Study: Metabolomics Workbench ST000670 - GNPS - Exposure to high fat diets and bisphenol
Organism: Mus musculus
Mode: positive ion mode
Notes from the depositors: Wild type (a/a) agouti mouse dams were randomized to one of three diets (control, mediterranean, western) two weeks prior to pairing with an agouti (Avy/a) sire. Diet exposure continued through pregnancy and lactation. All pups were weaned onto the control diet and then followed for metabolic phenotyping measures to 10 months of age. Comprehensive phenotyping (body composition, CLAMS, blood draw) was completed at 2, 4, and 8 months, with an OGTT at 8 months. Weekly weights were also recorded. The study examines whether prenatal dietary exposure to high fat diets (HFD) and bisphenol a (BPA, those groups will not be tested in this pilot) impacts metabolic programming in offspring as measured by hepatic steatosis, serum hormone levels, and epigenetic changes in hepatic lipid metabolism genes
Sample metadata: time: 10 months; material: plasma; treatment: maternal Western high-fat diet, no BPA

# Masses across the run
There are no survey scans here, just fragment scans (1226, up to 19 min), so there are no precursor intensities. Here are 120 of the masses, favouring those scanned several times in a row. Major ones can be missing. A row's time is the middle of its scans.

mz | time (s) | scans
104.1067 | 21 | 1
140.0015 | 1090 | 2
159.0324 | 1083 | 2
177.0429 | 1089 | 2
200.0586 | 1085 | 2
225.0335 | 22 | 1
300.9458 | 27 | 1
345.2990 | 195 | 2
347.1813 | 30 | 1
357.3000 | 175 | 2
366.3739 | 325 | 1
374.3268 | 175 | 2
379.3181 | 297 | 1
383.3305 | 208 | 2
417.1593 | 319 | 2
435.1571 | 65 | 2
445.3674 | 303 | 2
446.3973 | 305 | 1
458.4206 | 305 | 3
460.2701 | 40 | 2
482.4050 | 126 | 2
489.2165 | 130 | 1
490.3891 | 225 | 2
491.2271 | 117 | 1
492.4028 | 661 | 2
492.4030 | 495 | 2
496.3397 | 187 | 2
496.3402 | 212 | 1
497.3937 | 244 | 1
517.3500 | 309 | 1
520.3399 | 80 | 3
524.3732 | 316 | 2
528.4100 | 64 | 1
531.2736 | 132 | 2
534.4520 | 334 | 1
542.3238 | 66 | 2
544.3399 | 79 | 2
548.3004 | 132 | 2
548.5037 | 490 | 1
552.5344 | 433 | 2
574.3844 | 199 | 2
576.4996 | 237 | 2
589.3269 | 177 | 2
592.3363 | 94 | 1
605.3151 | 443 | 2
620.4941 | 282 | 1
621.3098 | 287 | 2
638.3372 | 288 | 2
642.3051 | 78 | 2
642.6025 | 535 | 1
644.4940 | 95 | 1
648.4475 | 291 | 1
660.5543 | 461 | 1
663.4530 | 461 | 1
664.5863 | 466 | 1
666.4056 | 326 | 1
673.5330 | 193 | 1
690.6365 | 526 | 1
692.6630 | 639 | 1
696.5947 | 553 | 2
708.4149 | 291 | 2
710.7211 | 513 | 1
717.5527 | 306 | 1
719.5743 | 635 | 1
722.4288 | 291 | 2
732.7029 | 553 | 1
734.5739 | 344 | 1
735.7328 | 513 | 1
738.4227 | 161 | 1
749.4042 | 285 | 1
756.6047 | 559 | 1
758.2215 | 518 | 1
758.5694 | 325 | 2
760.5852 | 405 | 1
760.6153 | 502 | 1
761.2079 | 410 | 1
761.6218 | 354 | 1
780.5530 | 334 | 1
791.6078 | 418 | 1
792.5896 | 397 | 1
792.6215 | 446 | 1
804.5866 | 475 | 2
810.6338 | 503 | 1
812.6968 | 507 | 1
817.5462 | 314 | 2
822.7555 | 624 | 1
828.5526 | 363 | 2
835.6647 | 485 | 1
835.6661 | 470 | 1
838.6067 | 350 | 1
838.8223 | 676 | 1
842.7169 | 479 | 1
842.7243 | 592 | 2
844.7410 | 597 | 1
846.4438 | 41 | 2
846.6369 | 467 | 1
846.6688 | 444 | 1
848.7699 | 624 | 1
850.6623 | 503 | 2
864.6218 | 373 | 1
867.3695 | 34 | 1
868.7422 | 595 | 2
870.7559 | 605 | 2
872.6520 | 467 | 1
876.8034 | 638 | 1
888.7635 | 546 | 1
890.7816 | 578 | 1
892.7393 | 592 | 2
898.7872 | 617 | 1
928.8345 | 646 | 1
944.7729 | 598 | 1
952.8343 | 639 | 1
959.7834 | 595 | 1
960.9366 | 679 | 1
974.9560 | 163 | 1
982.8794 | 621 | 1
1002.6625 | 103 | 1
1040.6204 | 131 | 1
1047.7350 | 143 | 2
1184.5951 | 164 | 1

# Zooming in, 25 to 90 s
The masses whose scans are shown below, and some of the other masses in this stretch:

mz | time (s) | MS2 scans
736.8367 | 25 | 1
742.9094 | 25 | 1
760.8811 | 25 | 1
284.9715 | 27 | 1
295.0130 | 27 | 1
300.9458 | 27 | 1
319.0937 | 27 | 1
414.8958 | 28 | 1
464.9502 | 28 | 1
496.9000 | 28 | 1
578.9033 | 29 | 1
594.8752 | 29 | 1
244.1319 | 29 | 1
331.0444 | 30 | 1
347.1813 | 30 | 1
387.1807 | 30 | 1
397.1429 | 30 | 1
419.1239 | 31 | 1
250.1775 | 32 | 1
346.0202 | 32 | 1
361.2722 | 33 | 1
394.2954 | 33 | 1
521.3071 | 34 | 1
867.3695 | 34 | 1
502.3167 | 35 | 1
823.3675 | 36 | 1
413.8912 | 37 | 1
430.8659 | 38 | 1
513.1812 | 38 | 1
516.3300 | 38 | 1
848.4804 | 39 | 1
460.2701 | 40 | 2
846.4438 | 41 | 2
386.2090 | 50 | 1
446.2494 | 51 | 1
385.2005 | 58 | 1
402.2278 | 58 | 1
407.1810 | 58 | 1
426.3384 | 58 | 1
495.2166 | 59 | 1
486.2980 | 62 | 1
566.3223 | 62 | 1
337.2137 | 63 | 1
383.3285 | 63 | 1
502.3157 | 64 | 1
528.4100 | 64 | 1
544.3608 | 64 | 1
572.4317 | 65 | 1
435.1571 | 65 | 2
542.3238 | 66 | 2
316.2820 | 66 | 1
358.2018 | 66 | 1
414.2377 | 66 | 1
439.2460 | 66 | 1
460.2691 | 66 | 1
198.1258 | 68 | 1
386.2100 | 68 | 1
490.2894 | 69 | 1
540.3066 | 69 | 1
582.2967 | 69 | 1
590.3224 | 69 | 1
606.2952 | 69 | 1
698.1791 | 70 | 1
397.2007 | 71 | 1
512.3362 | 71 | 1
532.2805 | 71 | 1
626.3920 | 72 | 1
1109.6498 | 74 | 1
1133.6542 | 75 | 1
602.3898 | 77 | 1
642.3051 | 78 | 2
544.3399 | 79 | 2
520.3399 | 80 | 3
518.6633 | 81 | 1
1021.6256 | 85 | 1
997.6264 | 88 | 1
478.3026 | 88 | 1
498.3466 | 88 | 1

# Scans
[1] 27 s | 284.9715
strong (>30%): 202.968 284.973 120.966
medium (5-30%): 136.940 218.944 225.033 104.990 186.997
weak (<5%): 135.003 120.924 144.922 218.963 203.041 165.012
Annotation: Likely salt cluster ion: C6H9O6Na3K+. (p = 0.97)

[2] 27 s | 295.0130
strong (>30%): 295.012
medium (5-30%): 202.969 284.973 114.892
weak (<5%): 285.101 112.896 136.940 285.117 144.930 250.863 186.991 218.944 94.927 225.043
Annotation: Reads as inorganic or metal-containing ion. (p = 0.80)

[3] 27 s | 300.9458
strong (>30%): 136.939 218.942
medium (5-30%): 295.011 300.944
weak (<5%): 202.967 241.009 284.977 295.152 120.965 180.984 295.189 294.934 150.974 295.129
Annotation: Reads as inorganic or metal-containing ion. (p = 0.80)

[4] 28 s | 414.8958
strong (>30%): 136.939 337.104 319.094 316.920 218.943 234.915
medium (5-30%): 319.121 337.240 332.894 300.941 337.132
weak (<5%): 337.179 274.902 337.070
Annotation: Reads as inorganic or metal-containing ion. (p = 0.80)

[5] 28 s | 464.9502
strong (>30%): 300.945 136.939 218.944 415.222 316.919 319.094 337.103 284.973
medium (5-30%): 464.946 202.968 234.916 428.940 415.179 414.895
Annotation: Reads as inorganic or metal-containing ion. (p = 0.80)

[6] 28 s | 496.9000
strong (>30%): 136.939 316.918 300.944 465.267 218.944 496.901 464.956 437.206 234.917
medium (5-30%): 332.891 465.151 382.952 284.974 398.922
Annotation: Reads as inorganic or metal-containing ion. A better scan would help confirm this. (p = 0.76)

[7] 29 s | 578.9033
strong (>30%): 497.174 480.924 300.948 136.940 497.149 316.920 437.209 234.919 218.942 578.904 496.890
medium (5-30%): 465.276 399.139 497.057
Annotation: Reads as inorganic or metal-containing ion. A better scan would help confirm this. (p = 0.75)

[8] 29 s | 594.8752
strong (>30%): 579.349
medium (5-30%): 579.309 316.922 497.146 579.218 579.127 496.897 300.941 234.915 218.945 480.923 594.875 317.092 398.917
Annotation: Reads as inorganic or metal-containing ion. A better scan would help confirm this. (p = 0.61)

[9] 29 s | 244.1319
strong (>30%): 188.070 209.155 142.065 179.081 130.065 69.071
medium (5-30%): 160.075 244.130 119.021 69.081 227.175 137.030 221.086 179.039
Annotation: Likely formula C15H17NO2 ([M+H]+, ion C15H18NO2+). A better scan would help confirm this. (p = 0.71).
Assigned peaks: 69.071 = C5H9+; 130.065 = C9H8N+; 142.065 = C10H8N+; 160.075 = C10H10NO+ (C5H8O lost); 188.070 = C11H10NO2+ (C4H8 lost)

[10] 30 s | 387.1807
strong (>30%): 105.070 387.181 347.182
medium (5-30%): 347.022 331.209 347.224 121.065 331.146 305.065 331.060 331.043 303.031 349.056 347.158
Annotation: Likely formula C22H26O6 ([M+H]+, ion C22H27O6+).

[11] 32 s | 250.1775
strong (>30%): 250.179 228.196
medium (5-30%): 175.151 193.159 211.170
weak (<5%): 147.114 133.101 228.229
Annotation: Ion formula C13H25NNaO2+; adduct and structure open. Another ion of the same compound would help confirm this.

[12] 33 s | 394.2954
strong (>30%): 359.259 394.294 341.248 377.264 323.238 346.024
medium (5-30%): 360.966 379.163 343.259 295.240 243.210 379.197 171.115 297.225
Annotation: Ion formula C23H40NO4+; adduct and structure open. (p = 0.93).
Assigned peaks: 243.210 = C18H27+; 295.240 = C22H31+; 323.238 = C23H31O+; 341.248 = C23H33O2+ (2 H2O + NH3 lost); 359.259 = C23H35O3+ (H2O + NH3 lost); 394.294 = precursor
Structure candidates for C23H36O4 [M+NH4]+, most likely first: CC(=O)C1C(CC(=O)O)CC2C3CCC4CC(O)CCC4(C)C3CCC21C, p=0.10; CC(CCC(=O)O)C1CCC2C3CCC4CC(O)CCC4(C)C3CC(=O)C12, p=0.09; CC12CCC3C(C(=O)CC4CC(O)CCC43C)C1CCC2CCCC(=O)O, p=0.09; CC(CC(=O)O)C1CCC2C3CCC4CC(O)CCC4(C)C3CC(=O)C12C, p=0.04; CC(CC(=O)O)C1CCC2C3C(=O)CC4CC(O)CCC4(C)C3CCC12C, p=0.04; something else, p=0.64

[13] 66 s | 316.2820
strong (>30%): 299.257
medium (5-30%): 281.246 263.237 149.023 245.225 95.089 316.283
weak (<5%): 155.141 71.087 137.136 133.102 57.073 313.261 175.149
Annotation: Likely formula C18H34O3 ([M+NH4]+, ion C18H38NO3+). (p = 0.94).
Assigned peaks: 263.237 = C18H31O+ (2 H2O + NH3 lost); 299.257 = C18H35O3+ (NH3 lost); 316.283 = precursor
Structure candidates for C18H34O3 [M+NH4]+, most likely first: FA 18:1+1O, CCCCCCCCC1OC1CCCCCCCC(=O)O, p=0.23; 10-Oxooctadecanoic acid, CCCCCCCCC(=O)CCCCCCCCC(=O)O, p=0.13; 8-oxo-octadecanoic acid, CCCCCCCCCCC(=O)CCCCCCC(=O)O, p=0.03; something else, p=0.61

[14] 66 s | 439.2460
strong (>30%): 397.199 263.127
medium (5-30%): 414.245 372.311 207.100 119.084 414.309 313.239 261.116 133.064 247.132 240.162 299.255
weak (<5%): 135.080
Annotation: Best ion formula, uncertain: C25H36NaO5+. May be an in-source fragment. (p = 0.52).
Assigned peaks: 135.080 = C9H11O+; 207.100 = C10H16NaO3+; 313.239 = C18H33O4+; 397.199 = C22H30NaO5+ (C3H6 lost)

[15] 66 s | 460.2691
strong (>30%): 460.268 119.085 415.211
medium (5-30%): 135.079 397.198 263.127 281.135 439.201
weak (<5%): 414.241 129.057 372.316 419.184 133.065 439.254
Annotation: Best ion formula, uncertain: C26H38NO6+. (p = 0.59).
Assigned peaks: 119.085 = C9H11+; 133.065 = C9H9O+; 135.079 = C9H11O+; 263.127 = C15H19O4+; 415.211 = C24H31O6+ (C2H7N lost); 460.268 = precursor

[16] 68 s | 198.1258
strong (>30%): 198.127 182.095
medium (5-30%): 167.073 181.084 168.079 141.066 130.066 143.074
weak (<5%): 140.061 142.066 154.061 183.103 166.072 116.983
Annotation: No confident match or formula.

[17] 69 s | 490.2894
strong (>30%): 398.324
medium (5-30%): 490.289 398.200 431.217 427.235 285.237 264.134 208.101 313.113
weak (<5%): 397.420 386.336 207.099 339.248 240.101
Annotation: A weak lead: LPC 14:0, C22H46NO7P, [M+Na]+. (p = 0.55).
Assigned peaks: 264.134 = C9H24NNaO4P+; 398.324 = C21H45NNaO4+ (CHO3P lost); 431.217 = C19H37NaO7P+ (C3H9N lost); 490.289 = precursor

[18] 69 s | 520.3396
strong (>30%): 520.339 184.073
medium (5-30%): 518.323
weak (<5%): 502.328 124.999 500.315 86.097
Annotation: Likely formula C26H50NO7P ([M+H]+, ion C26H51NO7P+). (p = 0.93).
Assigned peaks: 184.073 = C5H15NO4P+; 502.328 = C26H49NO6P+ (H2O lost); 520.339 = precursor

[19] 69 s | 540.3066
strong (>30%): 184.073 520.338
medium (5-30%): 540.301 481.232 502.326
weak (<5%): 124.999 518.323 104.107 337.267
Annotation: Best ion formula, uncertain: C26H48NNaO7P+. (p = 0.81). Likely class: Glycerophospholipids.
Assigned peaks: 481.232 = C23H39NaO7P+ (C3H9N lost); 540.301 = precursor

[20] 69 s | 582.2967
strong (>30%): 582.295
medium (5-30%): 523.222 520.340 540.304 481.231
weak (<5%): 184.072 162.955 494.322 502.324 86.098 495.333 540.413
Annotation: Likely the lipid LPC 20:4 (C28H50NO7P, [M+K]+). Another ion of the same compound would help confirm this. (p = 0.90).
Assigned peaks: 162.955 = C2H5KO4P+; 523.222 = C25H41KO7P+ (C3H9N lost); 582.295 = precursor

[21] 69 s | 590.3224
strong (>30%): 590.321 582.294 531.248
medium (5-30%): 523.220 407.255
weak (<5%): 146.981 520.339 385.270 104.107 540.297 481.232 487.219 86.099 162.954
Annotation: Ion formula C30H50NNaO7P+; adduct and structure open.

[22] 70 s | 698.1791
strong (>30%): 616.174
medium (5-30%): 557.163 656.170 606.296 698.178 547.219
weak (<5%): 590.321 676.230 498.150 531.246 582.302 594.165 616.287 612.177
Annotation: Neutral losses: C2H2O to 656.170, C2H8NO4P to 557.163.

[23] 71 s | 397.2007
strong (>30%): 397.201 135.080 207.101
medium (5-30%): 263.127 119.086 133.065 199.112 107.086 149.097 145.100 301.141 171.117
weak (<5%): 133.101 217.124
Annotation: Best ion formula, uncertain: C24H29O5+. (p = 0.58).
Assigned peaks: 107.086 = C8H11+; 119.086 = C9H11+; 133.065 = C9H9O+; 133.101 = C10H13+; 135.080 = C9H11O+; 145.100 = C11H13+; 149.097 = C10H13O+; 171.117 = C13H15+; 199.112 = C14H15O+; 207.101 = C12H15O3+; 217.124 = C14H17O2+; 263.127 = C15H19O4+; 397.201 = precursor
Structure candidates for C24H30O6 [M+H-H2O]+, most likely first: Dimethyldibenzylidene sorbitol, Cc1ccc(C2OC3COC(c4ccc(C)c(C)c4)OC3C(C(O)CO)O2)cc1C, p=0.10; Cc1cc(C)cc(C2OC3COC(c4cc(C)cc(C)c4)OC3C(C(O)CO)O2)c1, p=0.03; something else, p=0.87

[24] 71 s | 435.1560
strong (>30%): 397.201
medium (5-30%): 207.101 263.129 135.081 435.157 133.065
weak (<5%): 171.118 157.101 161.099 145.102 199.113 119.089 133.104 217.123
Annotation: Best ion formula, uncertain: C22H28O7P+. May be an in-source fragment. Much of the strong signal is not assigned to this ion.

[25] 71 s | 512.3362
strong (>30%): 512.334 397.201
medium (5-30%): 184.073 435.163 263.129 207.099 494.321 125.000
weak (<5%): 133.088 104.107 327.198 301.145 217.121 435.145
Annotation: A weak lead: LPC 16:0;O, C24H50NO8P, [M+H]+. (p = 0.62).
Assigned peaks: 104.107 = C5H14NO+; 125.000 = C2H6O4P+; 184.073 = C5H15NO4P+; 217.121 = C14H17O2+; 263.129 = C15H19O4+; 397.201 = C17H34O8P+; 512.334 = precursor

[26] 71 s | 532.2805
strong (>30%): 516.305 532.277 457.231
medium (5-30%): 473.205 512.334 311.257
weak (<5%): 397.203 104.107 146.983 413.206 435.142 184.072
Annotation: Best ion formula, uncertain: C24H48KNO7P+. Much of the strong signal is not assigned to this ion.

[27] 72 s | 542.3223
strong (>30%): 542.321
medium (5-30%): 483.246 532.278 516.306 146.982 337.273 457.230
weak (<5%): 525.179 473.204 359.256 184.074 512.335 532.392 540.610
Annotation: Likely formula C26H50NO7P ([M+Na]+, ion C26H50NNaO7P+). (p = 0.94).
Assigned peaks: 146.982 = C2H5NaO4P+; 457.230 = C21H39NaO7P+ (C5H11N lost); 483.246 = C23H41NaO7P+ (C3H9N lost); 542.321 = precursor

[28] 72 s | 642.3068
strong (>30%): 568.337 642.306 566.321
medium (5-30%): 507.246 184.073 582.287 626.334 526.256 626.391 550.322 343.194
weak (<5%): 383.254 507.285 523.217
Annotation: Best ion formula, uncertain: C38H44NO8+. Another ion of the same compound would help confirm this. Much of the strong signal is not assigned to this ion.

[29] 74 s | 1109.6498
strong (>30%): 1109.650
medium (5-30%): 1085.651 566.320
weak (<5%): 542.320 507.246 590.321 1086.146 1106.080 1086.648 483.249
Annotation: Ion formula C56H100N2NaO14P2+; adduct and structure open. Another ion of the same compound would help confirm this.

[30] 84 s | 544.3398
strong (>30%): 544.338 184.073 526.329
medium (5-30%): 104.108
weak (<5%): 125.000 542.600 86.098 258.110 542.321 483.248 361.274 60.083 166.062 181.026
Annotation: Level 3: LPC 20:4 | C28H50NO7P | [M+H]+.
Assigned peaks: 86.098 = C5H12N+; 104.108 = C5H14NO+; 125.000 = C2H6O4P+; 184.073 = C5H15NO4P+; 258.110 = C8H21NO6P+; 526.329 = C28H49NO6P+ (H2O lost); 544.338 = precursor

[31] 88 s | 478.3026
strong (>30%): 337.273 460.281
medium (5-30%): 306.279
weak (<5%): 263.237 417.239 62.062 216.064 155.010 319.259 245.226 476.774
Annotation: Best ion formula, uncertain: C23H44NO9+. The call may need more than this one scan. (p = 0.52).
Assigned peaks: 263.237 = C18H31O+; 306.279 = C20H36NO+; 337.273 = C21H37O3+

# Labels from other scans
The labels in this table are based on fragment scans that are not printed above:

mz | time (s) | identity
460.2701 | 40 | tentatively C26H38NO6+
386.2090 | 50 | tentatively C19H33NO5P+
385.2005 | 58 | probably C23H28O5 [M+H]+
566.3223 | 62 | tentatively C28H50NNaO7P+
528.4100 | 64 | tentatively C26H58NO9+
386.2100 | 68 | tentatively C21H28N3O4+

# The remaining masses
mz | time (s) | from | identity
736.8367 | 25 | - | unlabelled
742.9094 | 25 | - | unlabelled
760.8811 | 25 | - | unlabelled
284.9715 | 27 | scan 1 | probably a salt cluster ion
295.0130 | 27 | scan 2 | probably an inorganic or metal-containing ion
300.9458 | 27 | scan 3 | probably an inorganic or metal-containing ion
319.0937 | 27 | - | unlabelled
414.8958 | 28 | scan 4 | probably an inorganic or metal-containing ion
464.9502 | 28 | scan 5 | probably an inorganic or metal-containing ion
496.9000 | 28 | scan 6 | probably an inorganic or metal-containing ion
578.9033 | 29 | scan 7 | probably an inorganic or metal-containing ion
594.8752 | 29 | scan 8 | probably an inorganic or metal-containing ion
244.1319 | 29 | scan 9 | probably C15H17NO2 [M+H]+
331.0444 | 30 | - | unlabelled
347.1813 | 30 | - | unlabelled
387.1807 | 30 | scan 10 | probably C22H26O6 [M+H]+
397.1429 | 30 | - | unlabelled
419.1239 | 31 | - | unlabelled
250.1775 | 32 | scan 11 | probably C13H25NNaO2+
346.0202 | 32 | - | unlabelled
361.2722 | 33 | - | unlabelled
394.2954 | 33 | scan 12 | C23H40NO4+
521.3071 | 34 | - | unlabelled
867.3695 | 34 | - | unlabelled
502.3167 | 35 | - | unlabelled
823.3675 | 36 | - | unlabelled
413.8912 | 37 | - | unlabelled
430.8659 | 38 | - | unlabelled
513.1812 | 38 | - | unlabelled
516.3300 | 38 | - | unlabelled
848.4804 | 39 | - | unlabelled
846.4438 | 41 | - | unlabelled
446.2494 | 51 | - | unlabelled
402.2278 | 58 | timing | probably [M+NH4]+ of the molecule that gives 385.2005 (C23H28O5)
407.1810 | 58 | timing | probably [M+Na]+ of the molecule that gives 385.2005 (C23H28O5)
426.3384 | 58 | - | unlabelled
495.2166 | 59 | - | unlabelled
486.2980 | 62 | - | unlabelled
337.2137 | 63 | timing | probably [M+K]+ of the molecule that gives 316.2820 (C18H34O3)
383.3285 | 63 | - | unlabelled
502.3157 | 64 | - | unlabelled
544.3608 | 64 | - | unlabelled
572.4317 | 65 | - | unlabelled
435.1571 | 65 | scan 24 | tentatively C22H28O7P+ (the spectrum may be mixed)
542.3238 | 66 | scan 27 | probably C26H50NO7P [M+Na]+
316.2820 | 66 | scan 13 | probably C18H34O3 [M+NH4]+
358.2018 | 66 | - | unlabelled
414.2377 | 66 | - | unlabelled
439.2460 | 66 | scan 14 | tentatively C25H36NaO5+
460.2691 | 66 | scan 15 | tentatively C26H38NO6+
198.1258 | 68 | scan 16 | unlabelled
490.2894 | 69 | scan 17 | tentatively LPC 14:0, C22H46NO7P [M+Na]+
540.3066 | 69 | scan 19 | tentatively C26H48NNaO7P+
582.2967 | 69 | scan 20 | likely LPC 20:4, C28H50NO7P [M+K]+
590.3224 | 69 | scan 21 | probably C30H50NNaO7P+
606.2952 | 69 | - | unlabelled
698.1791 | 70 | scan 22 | unlabelled
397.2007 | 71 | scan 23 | tentatively C24H29O5+
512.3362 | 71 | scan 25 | tentatively LPC 16:0;O, C24H50NO8P [M+H]+
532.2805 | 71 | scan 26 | tentatively C24H48KNO7P+ (the spectrum may be mixed)
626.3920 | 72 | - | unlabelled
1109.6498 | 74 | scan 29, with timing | probably [2M+Na]+ of the molecule that gives 544.3399 (LPC 20:4)
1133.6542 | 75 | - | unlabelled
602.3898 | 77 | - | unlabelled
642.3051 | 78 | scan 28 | tentatively C38H44NO8+ (the spectrum may be mixed)
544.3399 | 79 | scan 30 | LPC 20:4, C28H50NO7P [M+H]+
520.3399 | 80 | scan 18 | probably C26H50NO7P [M+H]+
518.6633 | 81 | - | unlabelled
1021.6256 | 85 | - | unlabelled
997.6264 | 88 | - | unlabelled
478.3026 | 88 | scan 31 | tentatively C23H44NO9+
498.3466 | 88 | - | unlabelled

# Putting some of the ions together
- At 58 s, 3 masses probably come from one molecule, C23H28O5: 385.2005 [M+H]+, 407.1810 [M+Na]+ and 402.2278 [M+NH4]+.
- At 66 s, 2 masses probably come from one molecule, C18H34O3: 316.2820 [M+NH4]+ and 337.2137 [M+K]+.
- At 79 s, 2 masses probably come from one molecule, LPC 20:4 (C28H50NO7P): 544.3399 [M+H]+ and 1109.6498 [2M+Na]+.